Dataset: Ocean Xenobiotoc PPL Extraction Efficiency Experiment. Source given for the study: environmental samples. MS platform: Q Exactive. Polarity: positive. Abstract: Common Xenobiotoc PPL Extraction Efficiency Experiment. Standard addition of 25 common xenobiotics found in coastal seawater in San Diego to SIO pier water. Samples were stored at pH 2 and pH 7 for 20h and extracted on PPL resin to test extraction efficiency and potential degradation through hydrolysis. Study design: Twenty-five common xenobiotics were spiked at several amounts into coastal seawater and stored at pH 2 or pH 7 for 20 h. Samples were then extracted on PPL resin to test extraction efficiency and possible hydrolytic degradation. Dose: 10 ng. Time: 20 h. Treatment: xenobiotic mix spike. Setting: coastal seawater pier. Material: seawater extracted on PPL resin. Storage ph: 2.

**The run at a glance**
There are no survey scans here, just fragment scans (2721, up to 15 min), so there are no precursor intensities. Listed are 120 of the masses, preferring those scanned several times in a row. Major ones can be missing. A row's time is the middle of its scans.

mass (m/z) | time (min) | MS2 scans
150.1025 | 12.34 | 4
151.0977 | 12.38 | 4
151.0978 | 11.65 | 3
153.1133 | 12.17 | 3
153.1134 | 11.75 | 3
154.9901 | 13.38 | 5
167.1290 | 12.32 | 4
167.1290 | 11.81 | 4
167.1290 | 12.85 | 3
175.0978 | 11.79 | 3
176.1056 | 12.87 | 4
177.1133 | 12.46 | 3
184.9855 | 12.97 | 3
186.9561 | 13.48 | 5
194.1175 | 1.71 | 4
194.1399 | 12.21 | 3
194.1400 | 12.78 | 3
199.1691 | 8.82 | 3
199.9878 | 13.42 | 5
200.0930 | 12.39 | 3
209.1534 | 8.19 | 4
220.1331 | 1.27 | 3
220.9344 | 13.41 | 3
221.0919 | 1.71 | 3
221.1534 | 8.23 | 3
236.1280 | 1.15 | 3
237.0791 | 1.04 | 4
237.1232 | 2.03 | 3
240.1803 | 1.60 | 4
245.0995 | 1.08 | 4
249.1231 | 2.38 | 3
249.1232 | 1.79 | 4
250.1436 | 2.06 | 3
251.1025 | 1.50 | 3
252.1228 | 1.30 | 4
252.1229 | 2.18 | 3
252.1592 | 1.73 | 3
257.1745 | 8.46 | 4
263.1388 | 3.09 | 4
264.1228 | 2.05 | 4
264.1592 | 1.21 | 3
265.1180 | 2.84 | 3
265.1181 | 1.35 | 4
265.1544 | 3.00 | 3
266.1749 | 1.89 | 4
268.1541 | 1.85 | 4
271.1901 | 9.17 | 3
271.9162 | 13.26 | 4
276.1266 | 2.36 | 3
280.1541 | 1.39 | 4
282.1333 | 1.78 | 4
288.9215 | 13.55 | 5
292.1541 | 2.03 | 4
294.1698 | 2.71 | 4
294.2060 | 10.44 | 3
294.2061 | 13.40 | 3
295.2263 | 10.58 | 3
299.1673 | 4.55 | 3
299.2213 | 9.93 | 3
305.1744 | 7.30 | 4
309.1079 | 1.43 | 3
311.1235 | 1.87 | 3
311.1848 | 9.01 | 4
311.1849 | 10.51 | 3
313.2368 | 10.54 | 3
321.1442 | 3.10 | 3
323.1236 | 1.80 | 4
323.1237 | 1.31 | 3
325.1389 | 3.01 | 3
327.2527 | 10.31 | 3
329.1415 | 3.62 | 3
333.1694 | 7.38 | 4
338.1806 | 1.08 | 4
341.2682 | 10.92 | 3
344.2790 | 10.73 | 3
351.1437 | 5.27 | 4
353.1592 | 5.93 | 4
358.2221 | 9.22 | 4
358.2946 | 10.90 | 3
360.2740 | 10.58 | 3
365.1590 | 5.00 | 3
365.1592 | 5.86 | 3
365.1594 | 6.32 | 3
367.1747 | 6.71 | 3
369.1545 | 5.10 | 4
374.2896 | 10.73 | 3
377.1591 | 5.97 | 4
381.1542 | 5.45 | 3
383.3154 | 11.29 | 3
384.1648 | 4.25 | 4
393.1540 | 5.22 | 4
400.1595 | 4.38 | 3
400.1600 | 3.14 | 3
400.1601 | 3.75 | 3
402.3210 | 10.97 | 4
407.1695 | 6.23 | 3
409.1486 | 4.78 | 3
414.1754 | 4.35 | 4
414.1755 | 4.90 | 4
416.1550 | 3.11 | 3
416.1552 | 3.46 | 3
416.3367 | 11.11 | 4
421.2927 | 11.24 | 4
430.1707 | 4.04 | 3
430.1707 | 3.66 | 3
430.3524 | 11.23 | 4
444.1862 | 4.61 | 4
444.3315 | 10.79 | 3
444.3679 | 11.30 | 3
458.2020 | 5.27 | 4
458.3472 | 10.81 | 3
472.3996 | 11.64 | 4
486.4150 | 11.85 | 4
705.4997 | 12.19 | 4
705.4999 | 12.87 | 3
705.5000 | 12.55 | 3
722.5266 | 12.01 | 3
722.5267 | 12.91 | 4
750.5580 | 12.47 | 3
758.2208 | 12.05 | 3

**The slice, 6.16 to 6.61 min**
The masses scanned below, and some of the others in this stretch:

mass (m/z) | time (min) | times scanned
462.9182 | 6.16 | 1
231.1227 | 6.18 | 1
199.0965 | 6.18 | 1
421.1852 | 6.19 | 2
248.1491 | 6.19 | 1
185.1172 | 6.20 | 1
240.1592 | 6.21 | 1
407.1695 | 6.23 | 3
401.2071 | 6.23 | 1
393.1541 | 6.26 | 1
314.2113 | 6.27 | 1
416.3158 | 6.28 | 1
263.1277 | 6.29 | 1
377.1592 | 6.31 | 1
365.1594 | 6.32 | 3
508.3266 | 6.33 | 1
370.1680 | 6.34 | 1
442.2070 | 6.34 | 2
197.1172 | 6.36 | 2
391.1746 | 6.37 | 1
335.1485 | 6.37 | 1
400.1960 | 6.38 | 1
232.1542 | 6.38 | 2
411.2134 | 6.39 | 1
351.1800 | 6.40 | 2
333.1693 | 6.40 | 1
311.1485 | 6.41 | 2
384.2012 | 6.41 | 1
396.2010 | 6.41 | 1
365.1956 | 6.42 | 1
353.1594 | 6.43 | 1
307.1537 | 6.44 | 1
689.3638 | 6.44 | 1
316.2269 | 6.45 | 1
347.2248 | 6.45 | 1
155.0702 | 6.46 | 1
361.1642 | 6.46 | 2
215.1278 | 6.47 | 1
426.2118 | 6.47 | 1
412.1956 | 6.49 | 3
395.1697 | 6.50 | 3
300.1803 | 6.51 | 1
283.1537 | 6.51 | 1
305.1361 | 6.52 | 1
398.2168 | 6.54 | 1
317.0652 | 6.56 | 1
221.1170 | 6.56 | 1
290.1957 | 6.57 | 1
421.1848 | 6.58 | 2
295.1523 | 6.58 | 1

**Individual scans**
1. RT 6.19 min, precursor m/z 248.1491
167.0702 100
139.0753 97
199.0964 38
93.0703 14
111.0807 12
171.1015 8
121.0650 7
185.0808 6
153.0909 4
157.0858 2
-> Likely formula C11H18O5 ([M+NH4]+, ion C11H22NO5+). Confidence 0.99. Likely class: Keto acids and derivatives.
Annotated peaks: 93.0703 = C7H9+; 111.0807 = C7H11O+; 121.0650 = C8H9O+; 139.0753 = C8H11O2+; 153.0909 = C9H13O2+; 167.0702 = C9H11O3+; 171.1015 = C9H15O3+; 185.0808 = C9H13O4+; 199.0964 = C10H15O4+

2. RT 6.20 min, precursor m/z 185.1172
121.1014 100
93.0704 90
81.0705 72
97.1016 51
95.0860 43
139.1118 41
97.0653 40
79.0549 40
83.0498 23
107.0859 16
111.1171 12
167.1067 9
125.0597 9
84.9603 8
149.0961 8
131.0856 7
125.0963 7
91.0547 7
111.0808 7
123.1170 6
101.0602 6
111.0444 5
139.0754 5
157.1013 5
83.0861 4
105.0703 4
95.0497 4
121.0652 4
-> Likely formula C10H16O3 ([M+H]+, ion C10H17O3+). Confidence 0.87.
Annotated peaks: 79.0549 = C6H7+; 81.0705 = C6H9+; 83.0498 = C5H7O+; 83.0861 = C6H11+; 91.0547 = C7H7+; 93.0704 = C7H9+; 95.0860 = C7H11+; 97.0653 = C6H9O+; 97.1016 = C7H13+; 101.0602 = C5H9O2+; 107.0859 = C8H11+; 111.0444 = C6H7O2+; 111.0808 = C7H11O+; 111.1171 = C8H15+; 123.1170 = C9H15+; 125.0597 = C7H9O2+; 125.0963 = C8H13O+; 131.0856 = C10H11+; 139.0754 = C8H11O2+; 139.1118 = C9H15O+; 149.0961 = C10H13O+; 167.1067 = C10H15O2+

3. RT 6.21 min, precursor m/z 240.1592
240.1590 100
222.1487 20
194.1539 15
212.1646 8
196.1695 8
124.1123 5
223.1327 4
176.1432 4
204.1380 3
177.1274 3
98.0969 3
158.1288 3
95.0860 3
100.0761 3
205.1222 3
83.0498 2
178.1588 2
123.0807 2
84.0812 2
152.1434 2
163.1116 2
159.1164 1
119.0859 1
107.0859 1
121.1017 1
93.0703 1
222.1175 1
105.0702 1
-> Composition C13H22NO3+; not identified further. Confidence 1.00.
Annotated peaks: 83.0498 = C5H7O+; 84.0812 = C5H10N+; 93.0703 = C7H9+; 95.0860 = C7H11+; 98.0969 = C6H12N+; 100.0761 = C5H10NO+; 105.0702 = C8H9+; 107.0859 = C8H11+; 119.0859 = C9H11+; 123.0807 = C8H11O+; 124.1123 = C8H14N+; 152.1434 = C10H18N+; 159.1164 = C12H15+; 163.1116 = C11H15O+; 176.1432 = C12H18N+; 177.1274 = C12H17O+; 178.1588 = C12H20N+; 194.1539 = C12H20NO+; 196.1695 = C12H22NO+; 204.1380 = C13H18NO+; 205.1222 = C13H17O2+; 212.1646 = C12H22NO2+; 222.1487 = C13H20NO2+; 223.1327 = C13H19O3+; 240.1590 = C13H22NO3+ precursor

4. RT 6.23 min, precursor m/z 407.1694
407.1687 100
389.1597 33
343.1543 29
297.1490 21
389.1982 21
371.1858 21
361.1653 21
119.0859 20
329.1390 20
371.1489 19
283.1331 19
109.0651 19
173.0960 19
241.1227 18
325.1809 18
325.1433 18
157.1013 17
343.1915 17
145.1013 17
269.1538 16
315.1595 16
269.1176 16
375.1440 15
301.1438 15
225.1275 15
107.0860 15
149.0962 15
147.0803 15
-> Composition C21H27O8+; not identified further. Confidence 1.00.
Annotated peaks: 107.0860 = C8H11+; 109.0651 = C7H9O+; 119.0859 = C9H11+; 145.1013 = C11H13+; 147.0803 = C10H11O+; 149.0962 = C10H13O+; 157.1013 = C12H13+; 173.0960 = C12H13O+; 225.1275 = C16H17O+; 241.1227 = C16H17O2+; 269.1176 = C17H17O3+; 269.1538 = C18H21O2+; 283.1331 = C18H19O3+; 297.1490 = C19H21O3+; 301.1438 = C18H21O4+; 315.1595 = C19H23O4+; 325.1433 = C20H21O4+; 329.1390 = C19H21O5+; 343.1543 = C20H23O5+; 361.1653 = C20H25O6+; 371.1489 = C21H23O6+; 375.1440 = C20H23O7+; 389.1597 = C21H25O7+; 407.1687 = C21H27O8+ precursor

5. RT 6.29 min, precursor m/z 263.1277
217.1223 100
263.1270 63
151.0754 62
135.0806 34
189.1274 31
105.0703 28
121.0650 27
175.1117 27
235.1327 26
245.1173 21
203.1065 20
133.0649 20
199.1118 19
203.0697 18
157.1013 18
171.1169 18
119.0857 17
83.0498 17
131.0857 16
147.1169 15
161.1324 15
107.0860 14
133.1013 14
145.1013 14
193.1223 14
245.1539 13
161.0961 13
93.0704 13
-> Composition C15H19O4+; not identified further. Confidence 1.00.
Annotated peaks: 83.0498 = C5H7O+; 93.0704 = C7H9+; 105.0703 = C8H9+; 107.0860 = C8H11+; 119.0857 = C9H11+; 121.0650 = C8H9O+; 131.0857 = C10H11+; 133.0649 = C9H9O+; 135.0806 = C9H11O+; 145.1013 = C11H13+; 147.1169 = C11H15+; 151.0754 = C9H11O2+; 157.1013 = C12H13+; 161.0961 = C11H13O+; 161.1324 = C12H17+; 171.1169 = C13H15+; 175.1117 = C12H15O+; 189.1274 = C13H17O+; 193.1223 = C12H17O2+; 199.1118 = C14H15O+; 203.1065 = C13H15O2+; 217.1223 = C14H17O2+; 235.1327 = C14H19O3+; 245.1173 = C15H17O3+; 263.1270 = C15H19O4+ precursor

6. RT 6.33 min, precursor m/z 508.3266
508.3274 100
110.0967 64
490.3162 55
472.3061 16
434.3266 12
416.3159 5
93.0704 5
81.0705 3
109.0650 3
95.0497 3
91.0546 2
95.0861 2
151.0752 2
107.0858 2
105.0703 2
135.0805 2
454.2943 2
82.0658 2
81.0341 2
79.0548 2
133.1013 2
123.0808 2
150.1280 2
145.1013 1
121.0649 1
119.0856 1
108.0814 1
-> Composition C28H46NO7+; not identified further. Confidence 1.00.
Annotated peaks: 81.0705 = C6H9+; 93.0704 = C7H9+; 109.0650 = C7H9O+; 110.0967 = C7H12N+; 416.3159 = C26H42NO3+; 434.3266 = C26H44NO4+; 472.3061 = C28H42NO5+; 490.3162 = C28H44NO6+; 508.3274 = C28H46NO7+ precursor

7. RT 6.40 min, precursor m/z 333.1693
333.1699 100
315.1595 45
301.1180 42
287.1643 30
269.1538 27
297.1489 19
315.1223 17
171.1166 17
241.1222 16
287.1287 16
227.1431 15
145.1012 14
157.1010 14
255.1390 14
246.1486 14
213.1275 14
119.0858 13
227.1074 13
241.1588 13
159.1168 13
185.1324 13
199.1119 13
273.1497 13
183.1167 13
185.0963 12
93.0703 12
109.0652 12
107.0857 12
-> Composition C19H25O5+; not identified further. Confidence 1.00.
Annotated peaks: 93.0703 = C7H9+; 107.0857 = C8H11+; 109.0652 = C7H9O+; 119.0858 = C9H11+; 145.1012 = C11H13+; 157.1010 = C12H13+; 159.1168 = C12H15+; 171.1166 = C13H15+; 183.1167 = C14H15+; 185.0963 = C13H13O+; 185.1324 = C14H17+; 199.1119 = C14H15O+; 213.1275 = C15H17O+; 227.1074 = C15H15O2+; 227.1431 = C16H19O+; 241.1222 = C16H17O2+; 241.1588 = C17H21O+; 255.1390 = C17H19O2+; 269.1538 = C18H21O2+; 273.1497 = C17H21O3+; 287.1287 = C17H19O4+; 287.1643 = C18H23O3+; 297.1489 = C19H21O3+; 315.1595 = C19H23O4+; 333.1699 = C19H25O5+ precursor

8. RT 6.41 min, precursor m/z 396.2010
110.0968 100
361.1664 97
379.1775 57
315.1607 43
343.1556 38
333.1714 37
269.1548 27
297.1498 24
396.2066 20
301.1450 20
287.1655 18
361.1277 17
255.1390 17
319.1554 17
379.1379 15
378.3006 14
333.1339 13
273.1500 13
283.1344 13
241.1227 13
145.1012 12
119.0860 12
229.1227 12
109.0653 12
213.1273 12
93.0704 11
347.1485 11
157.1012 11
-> Composition C20H30NO7+; not identified further. Confidence 1.00.
Annotated peaks: 93.0704 = C7H9+; 109.0653 = C7H9O+; 119.0860 = C9H11+; 145.1012 = C11H13+; 157.1012 = C12H13+; 213.1273 = C15H17O+; 229.1227 = C15H17O2+; 255.1390 = C17H19O2+; 269.1548 = C18H21O2+; 273.1500 = C17H21O3+; 283.1344 = C18H19O3+; 287.1655 = C18H23O3+; 297.1498 = C19H21O3+; 301.1450 = C18H21O4+; 315.1607 = C19H23O4+; 319.1554 = C18H23O5+; 333.1339 = C18H21O6+; 333.1714 = C19H25O5+; 343.1556 = C20H23O5+; 361.1664 = C20H25O6+; 396.2066 = C20H30NO7+ precursor

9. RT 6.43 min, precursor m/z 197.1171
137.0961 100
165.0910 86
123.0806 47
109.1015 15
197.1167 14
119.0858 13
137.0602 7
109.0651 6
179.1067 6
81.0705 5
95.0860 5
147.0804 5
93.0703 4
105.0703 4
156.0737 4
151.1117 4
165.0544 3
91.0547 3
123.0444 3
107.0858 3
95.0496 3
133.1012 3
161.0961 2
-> Composition C11H17O3+; not identified further. Confidence 1.00.
Annotated peaks: 81.0705 = C6H9+; 93.0703 = C7H9+; 95.0860 = C7H11+; 109.0651 = C7H9O+; 109.1015 = C8H13+; 119.0858 = C9H11+; 123.0806 = C8H11O+; 137.0602 = C8H9O2+; 137.0961 = C9H13O+; 147.0804 = C10H11O+; 165.0910 = C10H13O2+; 179.1067 = C11H15O2+; 197.1167 = C11H17O3+ precursor

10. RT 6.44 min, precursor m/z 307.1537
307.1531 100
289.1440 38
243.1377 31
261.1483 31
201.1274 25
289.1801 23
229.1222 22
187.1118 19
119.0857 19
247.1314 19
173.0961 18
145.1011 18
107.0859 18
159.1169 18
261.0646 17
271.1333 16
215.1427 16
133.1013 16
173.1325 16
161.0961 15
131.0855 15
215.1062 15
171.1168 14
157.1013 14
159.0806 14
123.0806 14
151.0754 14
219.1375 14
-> Composition C17H23O5+; not identified further. Confidence 1.00.
Annotated peaks: 107.0859 = C8H11+; 119.0857 = C9H11+; 123.0806 = C8H11O+; 131.0855 = C10H11+; 145.1011 = C11H13+; 151.0754 = C9H11O2+; 157.1013 = C12H13+; 159.0806 = C11H11O+; 159.1169 = C12H15+; 161.0961 = C11H13O+; 171.1168 = C13H15+; 173.0961 = C12H13O+; 173.1325 = C13H17+; 187.1118 = C13H15O+; 201.1274 = C14H17O+; 215.1062 = C14H15O2+; 215.1427 = C15H19O+; 229.1222 = C15H17O2+; 243.1377 = C16H19O2+; 261.1483 = C16H21O3+; 271.1333 = C17H19O3+; 289.1440 = C17H21O4+; 307.1531 = C17H23O5+ precursor

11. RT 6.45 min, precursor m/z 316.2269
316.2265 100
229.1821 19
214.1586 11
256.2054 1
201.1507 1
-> Composition C20H30NO2+; not identified further. Confidence 0.99.
Annotated peaks: 214.1586 = C15H20N+; 229.1821 = C16H23N+•; 316.2265 = C20H30NO2+ precursor

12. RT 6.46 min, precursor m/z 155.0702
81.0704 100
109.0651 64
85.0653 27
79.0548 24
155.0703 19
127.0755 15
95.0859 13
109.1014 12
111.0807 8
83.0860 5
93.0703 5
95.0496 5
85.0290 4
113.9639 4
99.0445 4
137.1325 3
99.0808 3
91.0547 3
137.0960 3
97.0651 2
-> Composition C8H11O3+; not identified further. Confidence 0.99.
Annotated peaks: 79.0548 = C6H7+; 81.0704 = C6H9+; 83.0860 = C6H11+; 85.0653 = C5H9O+; 93.0703 = C7H9+; 95.0496 = C6H7O+; 109.0651 = C7H9O+; 111.0807 = C7H11O+; 127.0755 = C7H11O2+; 155.0703 = C8H11O3+ precursor

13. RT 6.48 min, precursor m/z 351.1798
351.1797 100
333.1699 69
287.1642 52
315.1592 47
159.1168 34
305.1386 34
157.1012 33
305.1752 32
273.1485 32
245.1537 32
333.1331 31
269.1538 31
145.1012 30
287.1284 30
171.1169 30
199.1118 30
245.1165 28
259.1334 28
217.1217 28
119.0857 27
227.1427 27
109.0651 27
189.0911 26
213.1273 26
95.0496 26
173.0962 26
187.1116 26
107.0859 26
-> Likely formula C19H26O6 ([M+H]+, ion C19H27O6+). Confidence 0.91.
Annotated peaks: 95.0496 = C6H7O+; 107.0859 = C8H11+; 109.0651 = C7H9O+; 119.0857 = C9H11+; 145.1012 = C11H13+; 157.1012 = C12H13+; 159.1168 = C12H15+; 171.1169 = C13H15+; 173.0962 = C12H13O+; 187.1116 = C13H15O+; 189.0911 = C12H13O2+; 199.1118 = C14H15O+; 213.1273 = C15H17O+; 227.1427 = C16H19O+; 245.1537 = C16H21O2+; 259.1334 = C16H19O3+; 269.1538 = C18H21O2+; 273.1485 = C17H21O3+; 287.1284 = C17H19O4+; 287.1642 = C18H23O3+; 305.1386 = C17H21O5+; 305.1752 = C18H25O4+; 315.1592 = C19H23O4+; 333.1699 = C19H25O5+; 351.1797 = C19H27O6+ precursor

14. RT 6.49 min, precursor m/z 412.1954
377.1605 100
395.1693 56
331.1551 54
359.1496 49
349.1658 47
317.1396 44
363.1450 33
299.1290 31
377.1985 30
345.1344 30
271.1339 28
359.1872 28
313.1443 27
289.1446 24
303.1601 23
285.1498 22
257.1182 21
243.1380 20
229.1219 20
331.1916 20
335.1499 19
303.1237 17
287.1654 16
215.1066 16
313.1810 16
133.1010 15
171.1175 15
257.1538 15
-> Likely formula C20H26O8 ([M+NH4]+, ion C20H30NO8+). Confidence 0.97.
Annotated peaks: 171.1175 = C13H15+; 215.1066 = C14H15O2+; 229.1219 = C15H17O2+; 243.1380 = C16H19O2+; 257.1538 = C17H21O2+; 271.1339 = C17H19O3+; 285.1498 = C18H21O3+; 287.1654 = C18H23O3+; 289.1446 = C17H21O4+; 299.1290 = C18H19O4+; 303.1237 = C17H19O5+; 303.1601 = C18H23O4+; 313.1443 = C19H21O4+; 317.1396 = C18H21O5+; 331.1551 = C19H23O5+; 335.1499 = C18H23O6+; 345.1344 = C19H21O6+; 349.1658 = C19H25O6+; 359.1496 = C20H23O6+; 363.1450 = C19H23O7+; 377.1605 = C20H25O7+

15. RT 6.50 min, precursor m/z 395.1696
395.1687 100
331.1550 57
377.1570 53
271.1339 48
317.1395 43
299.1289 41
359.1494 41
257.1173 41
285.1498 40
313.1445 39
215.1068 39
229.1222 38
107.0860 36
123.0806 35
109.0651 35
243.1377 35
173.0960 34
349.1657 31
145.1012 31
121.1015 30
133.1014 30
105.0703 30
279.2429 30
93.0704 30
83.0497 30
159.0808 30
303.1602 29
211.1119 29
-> Likely formula C20H26O8 ([M+H]+, ion C20H27O8+). Confidence 0.94.
Annotated peaks: 83.0497 = C5H7O+; 93.0704 = C7H9+; 105.0703 = C8H9+; 107.0860 = C8H11+; 109.0651 = C7H9O+; 123.0806 = C8H11O+; 145.1012 = C11H13+; 159.0808 = C11H11O+; 173.0960 = C12H13O+; 211.1119 = C15H15O+; 215.1068 = C14H15O2+; 229.1222 = C15H17O2+; 243.1377 = C16H19O2+; 257.1173 = C16H17O3+; 271.1339 = C17H19O3+; 285.1498 = C18H21O3+; 299.1289 = C18H19O4+; 303.1602 = C18H23O4+; 313.1445 = C19H21O4+; 317.1395 = C18H21O5+; 331.1550 = C19H23O5+; 349.1657 = C19H25O6+; 359.1494 = C20H23O6+; 395.1687 = C20H27O8+ precursor

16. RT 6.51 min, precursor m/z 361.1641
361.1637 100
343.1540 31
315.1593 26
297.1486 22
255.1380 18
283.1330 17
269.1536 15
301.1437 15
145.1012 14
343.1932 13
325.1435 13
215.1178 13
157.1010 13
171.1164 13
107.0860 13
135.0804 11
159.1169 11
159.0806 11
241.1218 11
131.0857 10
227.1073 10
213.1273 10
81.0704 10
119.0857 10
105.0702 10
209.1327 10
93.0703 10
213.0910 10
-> Composition C20H25O6+; not identified further. Confidence 1.00.
Annotated peaks: 81.0704 = C6H9+; 93.0703 = C7H9+; 105.0702 = C8H9+; 107.0860 = C8H11+; 119.0857 = C9H11+; 131.0857 = C10H11+; 135.0804 = C9H11O+; 145.1012 = C11H13+; 157.1010 = C12H13+; 159.0806 = C11H11O+; 159.1169 = C12H15+; 171.1164 = C13H15+; 209.1327 = C16H17+; 213.0910 = C14H13O2+; 213.1273 = C15H17O+; 227.1073 = C15H15O2+; 255.1380 = C17H19O2+; 269.1536 = C18H21O2+; 283.1330 = C18H19O3+; 297.1486 = C19H21O3+; 301.1437 = C18H21O4+; 315.1593 = C19H23O4+; 325.1435 = C20H21O4+; 343.1540 = C20H23O5+; 361.1637 = C20H25O6+ precursor

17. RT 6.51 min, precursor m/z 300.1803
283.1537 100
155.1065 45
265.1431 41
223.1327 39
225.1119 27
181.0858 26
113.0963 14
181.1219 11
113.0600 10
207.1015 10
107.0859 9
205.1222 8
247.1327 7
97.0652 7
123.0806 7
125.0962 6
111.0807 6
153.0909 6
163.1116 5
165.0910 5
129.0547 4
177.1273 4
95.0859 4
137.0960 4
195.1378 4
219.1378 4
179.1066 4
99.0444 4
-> Likely formula C15H22O5 ([M+NH4]+, ion C15H26NO5+). Confidence 0.99.
Annotated peaks: 95.0859 = C7H11+; 97.0652 = C6H9O+; 107.0859 = C8H11+; 111.0807 = C7H11O+; 113.0600 = C6H9O2+; 113.0963 = C7H13O+; 123.0806 = C8H11O+; 125.0962 = C8H13O+; 129.0547 = C6H9O3+; 137.0960 = C9H13O+; 153.0909 = C9H13O2+; 155.1065 = C9H15O2+; 163.1116 = C11H15O+; 165.0910 = C10H13O2+; 177.1273 = C12H17O+; 181.0858 = C10H13O3+; 181.1219 = C11H17O2+; 195.1378 = C12H19O2+; 205.1222 = C13H17O2+; 207.1015 = C12H15O3+; 223.1327 = C13H19O3+; 225.1119 = C12H17O4+; 247.1327 = C15H19O3+; 265.1431 = C15H21O4+; 283.1537 = C15H23O5+

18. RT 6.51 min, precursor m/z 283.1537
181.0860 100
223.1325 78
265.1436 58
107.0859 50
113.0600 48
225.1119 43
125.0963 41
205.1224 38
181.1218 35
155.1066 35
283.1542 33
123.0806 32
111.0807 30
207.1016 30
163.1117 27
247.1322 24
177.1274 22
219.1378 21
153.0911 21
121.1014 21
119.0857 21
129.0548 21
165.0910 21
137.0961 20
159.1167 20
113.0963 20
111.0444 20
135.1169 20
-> Comes out with scan 17, and the two masses fit one molecule, C15H22O5, as [M+NH4]+ there and [M+H]+ here. That would make the ion C15H23O5+.
Annotated peaks: 107.0859 = C8H11+; 111.0444 = C6H7O2+; 111.0807 = C7H11O+; 113.0600 = C6H9O2+; 113.0963 = C7H13O+; 119.0857 = C9H11+; 123.0806 = C8H11O+; 125.0963 = C8H13O+; 129.0548 = C6H9O3+; 135.1169 = C10H15+; 137.0961 = C9H13O+; 153.0911 = C9H13O2+; 155.1066 = C9H15O2+; 159.1167 = C12H15+; 163.1117 = C11H15O+; 165.0910 = C10H13O2+; 177.1274 = C12H17O+; 181.0860 = C10H13O3+; 181.1218 = C11H17O2+; 205.1224 = C13H17O2+; 207.1016 = C12H15O3+; 219.1378 = C14H19O2+; 223.1325 = C13H19O3+; 225.1119 = C12H17O4+; 265.1436 = C15H21O4+; 283.1542 = C15H23O5+ precursor

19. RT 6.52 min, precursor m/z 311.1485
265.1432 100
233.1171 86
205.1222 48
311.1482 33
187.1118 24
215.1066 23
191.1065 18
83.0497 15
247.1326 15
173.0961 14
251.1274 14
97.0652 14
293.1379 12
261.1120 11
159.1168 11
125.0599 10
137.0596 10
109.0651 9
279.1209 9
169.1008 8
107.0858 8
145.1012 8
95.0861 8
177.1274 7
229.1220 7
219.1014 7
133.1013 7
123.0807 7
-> Likely formula C16H22O6 ([M+H]+, ion C16H23O6+). Confidence 0.98.
Annotated peaks: 83.0497 = C5H7O+; 95.0861 = C7H11+; 97.0652 = C6H9O+; 107.0858 = C8H11+; 109.0651 = C7H9O+; 123.0807 = C8H11O+; 125.0599 = C7H9O2+; 137.0596 = C8H9O2+; 145.1012 = C11H13+; 159.1168 = C12H15+; 169.1008 = C13H13+; 173.0961 = C12H13O+; 177.1274 = C12H17O+; 187.1118 = C13H15O+; 191.1065 = C12H15O2+; 205.1222 = C13H17O2+; 215.1066 = C14H15O2+; 219.1014 = C13H15O3+; 229.1220 = C15H17O2+; 233.1171 = C14H17O3+; 247.1326 = C15H19O3+; 251.1274 = C14H19O4+; 261.1120 = C15H17O4+; 265.1432 = C15H21O4+; 311.1482 = C16H23O6+ precursor

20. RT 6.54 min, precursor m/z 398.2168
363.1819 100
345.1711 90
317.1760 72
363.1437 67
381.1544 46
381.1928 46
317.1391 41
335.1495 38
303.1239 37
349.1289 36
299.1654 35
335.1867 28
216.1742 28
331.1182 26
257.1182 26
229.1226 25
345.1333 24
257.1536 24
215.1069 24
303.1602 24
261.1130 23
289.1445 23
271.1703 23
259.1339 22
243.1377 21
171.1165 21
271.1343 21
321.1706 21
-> Composition C20H32NO7+; not identified further. Confidence 1.00.
Annotated peaks: 171.1165 = C13H15+; 215.1069 = C14H15O2+; 216.1742 = C15H22N+; 257.1536 = C17H21O2+; 271.1343 = C17H19O3+; 271.1703 = C18H23O2+; 289.1445 = C17H21O4+; 299.1654 = C19H23O3+; 303.1239 = C17H19O5+; 303.1602 = C18H23O4+; 317.1391 = C18H21O5+; 317.1760 = C19H25O4+; 321.1706 = C18H25O5+; 335.1495 = C18H23O6+; 335.1867 = C19H27O5+; 345.1711 = C20H25O5+; 363.1819 = C20H27O6+; 381.1928 = C20H29O7+

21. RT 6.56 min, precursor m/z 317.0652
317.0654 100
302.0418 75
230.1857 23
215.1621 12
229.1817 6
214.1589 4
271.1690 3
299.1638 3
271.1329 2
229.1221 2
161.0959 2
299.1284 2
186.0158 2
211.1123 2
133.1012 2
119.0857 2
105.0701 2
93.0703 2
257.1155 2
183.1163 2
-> Composition C16H13O7+; not identified further. Confidence 1.00.
Annotated peaks: 302.0418 = C15H10O7+•; 317.0654 = C16H13O7+ precursor

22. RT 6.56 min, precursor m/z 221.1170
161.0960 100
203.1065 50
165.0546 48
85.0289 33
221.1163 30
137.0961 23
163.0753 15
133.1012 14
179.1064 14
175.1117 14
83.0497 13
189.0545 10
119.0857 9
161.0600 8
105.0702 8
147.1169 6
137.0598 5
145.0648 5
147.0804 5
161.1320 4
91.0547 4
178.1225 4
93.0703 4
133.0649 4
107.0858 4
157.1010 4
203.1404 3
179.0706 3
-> Composition C13H17O3+; not identified further. Confidence 1.00.
Annotated peaks: 83.0497 = C5H7O+; 85.0289 = C4H5O2+; 91.0547 = C7H7+; 105.0702 = C8H9+; 119.0857 = C9H11+; 137.0598 = C8H9O2+; 137.0961 = C9H13O+; 145.0648 = C10H9O+; 147.0804 = C10H11O+; 147.1169 = C11H15+; 161.0600 = C10H9O2+; 161.0960 = C11H13O+; 163.0753 = C10H11O2+; 165.0546 = C9H9O3+; 175.1117 = C12H15O+; 179.1064 = C11H15O2+; 203.1065 = C13H15O2+; 221.1163 = C13H17O3+ precursor

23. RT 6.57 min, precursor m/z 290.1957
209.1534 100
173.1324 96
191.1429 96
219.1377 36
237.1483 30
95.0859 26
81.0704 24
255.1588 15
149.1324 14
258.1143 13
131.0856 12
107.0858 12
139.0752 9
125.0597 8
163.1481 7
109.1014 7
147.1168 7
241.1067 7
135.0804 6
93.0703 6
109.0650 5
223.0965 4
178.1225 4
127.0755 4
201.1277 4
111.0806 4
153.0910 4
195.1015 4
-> Likely formula C14H24O5 ([M+NH4]+, ion C14H28NO5+). Confidence 0.98.
Annotated peaks: 81.0704 = C6H9+; 93.0703 = C7H9+; 95.0859 = C7H11+; 107.0858 = C8H11+; 109.0650 = C7H9O+; 109.1014 = C8H13+; 111.0806 = C7H11O+; 125.0597 = C7H9O2+; 127.0755 = C7H11O2+; 131.0856 = C10H11+; 135.0804 = C9H11O+; 139.0752 = C8H11O2+; 147.1168 = C11H15+; 149.1324 = C11H17+; 163.1481 = C12H19+; 173.1324 = C13H17+; 178.1225 = C11H16NO+; 191.1429 = C13H19O+; 201.1277 = C14H17O+; 209.1534 = C13H21O2+; 219.1377 = C14H19O2+; 237.1483 = C14H21O3+; 255.1588 = C14H23O4+

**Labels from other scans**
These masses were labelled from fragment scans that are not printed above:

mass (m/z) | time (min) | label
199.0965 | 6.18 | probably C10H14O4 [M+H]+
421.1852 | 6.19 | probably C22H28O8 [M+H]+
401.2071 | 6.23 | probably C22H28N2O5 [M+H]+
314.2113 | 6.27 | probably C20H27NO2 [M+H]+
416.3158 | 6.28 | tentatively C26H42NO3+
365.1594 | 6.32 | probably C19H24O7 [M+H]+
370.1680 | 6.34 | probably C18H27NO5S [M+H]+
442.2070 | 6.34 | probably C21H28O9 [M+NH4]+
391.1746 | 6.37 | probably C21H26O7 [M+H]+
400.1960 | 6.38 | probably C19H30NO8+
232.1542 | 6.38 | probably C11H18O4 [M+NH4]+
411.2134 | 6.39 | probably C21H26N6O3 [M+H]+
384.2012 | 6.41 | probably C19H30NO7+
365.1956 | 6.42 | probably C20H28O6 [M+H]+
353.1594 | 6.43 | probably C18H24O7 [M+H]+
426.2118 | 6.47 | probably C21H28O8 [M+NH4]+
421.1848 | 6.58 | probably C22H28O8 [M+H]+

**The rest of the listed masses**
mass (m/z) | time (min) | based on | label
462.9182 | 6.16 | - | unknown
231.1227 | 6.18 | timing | probably [M+H]+ of the molecule that gives 248.1491 (C11H18O5)
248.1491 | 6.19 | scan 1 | probably C11H18O5 [M+NH4]+
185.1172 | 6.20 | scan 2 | probably C10H16O3 [M+H]+
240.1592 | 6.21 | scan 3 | C13H22NO3+
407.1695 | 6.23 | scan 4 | C21H27O8+
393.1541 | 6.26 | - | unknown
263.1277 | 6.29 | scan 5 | C15H19O4+
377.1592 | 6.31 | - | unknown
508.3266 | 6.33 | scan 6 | C28H46NO7+
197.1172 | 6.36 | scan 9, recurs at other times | C11H17O3+ (perhaps background, or a peak's tail)
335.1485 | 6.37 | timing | probably [M+H-H2O]+ of the molecule that gives 353.1594 (C18H24O7)
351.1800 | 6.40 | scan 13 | probably C19H26O6 [M+H]+
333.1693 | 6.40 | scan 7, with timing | probably [M+H-H2O]+ of the molecule that gives 351.1800 (C19H26O6)
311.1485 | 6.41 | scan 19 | probably C16H22O6 [M+H]+
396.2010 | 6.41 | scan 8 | C20H30NO7+
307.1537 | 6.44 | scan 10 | C17H23O5+
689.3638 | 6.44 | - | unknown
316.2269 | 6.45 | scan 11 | C20H30NO2+
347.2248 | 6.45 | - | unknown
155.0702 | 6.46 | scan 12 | C8H11O3+
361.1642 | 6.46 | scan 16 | C20H25O6+
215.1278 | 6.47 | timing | probably [M+H]+ of the molecule that gives 232.1542 (C11H18O4)
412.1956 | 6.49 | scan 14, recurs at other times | probably C20H26O8 [M+NH4]+ (perhaps background, or a peak's tail)
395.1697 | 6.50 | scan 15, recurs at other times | probably C20H26O8 [M+H]+ (perhaps background, or a peak's tail)
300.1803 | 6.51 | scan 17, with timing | probably [M+NH4]+ of the molecule that gives 283.1537 (C15H22O5)
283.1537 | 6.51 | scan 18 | probably C15H22O5 [M+H]+
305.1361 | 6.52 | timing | probably [M+Na]+ of the molecule that gives 283.1537 (C15H22O5)
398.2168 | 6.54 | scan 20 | C20H32NO7+
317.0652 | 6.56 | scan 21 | C16H13O7+
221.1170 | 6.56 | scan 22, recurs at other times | C13H17O3+ (perhaps background, or a peak's tail)
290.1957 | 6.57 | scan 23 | probably C14H24O5 [M+NH4]+
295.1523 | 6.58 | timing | probably [M+Na]+ of the molecule that gives 290.1957 (C14H24O5)

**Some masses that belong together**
- At 6.19 min, 2 masses probably come from one molecule, C11H18O5: 248.1491 [M+NH4]+ and 231.1227 [M+H]+.
- At 6.38 min, 2 masses probably come from one molecule, C11H18O4: 232.1542 [M+NH4]+ and 215.1278 [M+H]+.
- At 6.40 min, 2 masses probably come from one molecule, C19H26O6: 351.1800 [M+H]+ and 333.1693 [M+H-H2O]+.
- At 6.43 min, 2 masses probably come from one molecule, C18H24O7: 353.1594 [M+H]+ and 335.1485 [M+H-H2O]+.
- At 6.51 min, 3 masses probably come from one molecule, C15H22O5: 283.1537 [M+H]+, 305.1361 [M+Na]+ and 300.1803 [M+NH4]+.
- At 6.57 min, 2 masses probably come from one molecule, C14H24O5: 290.1957 [M+NH4]+ and 295.1523 [M+Na]+.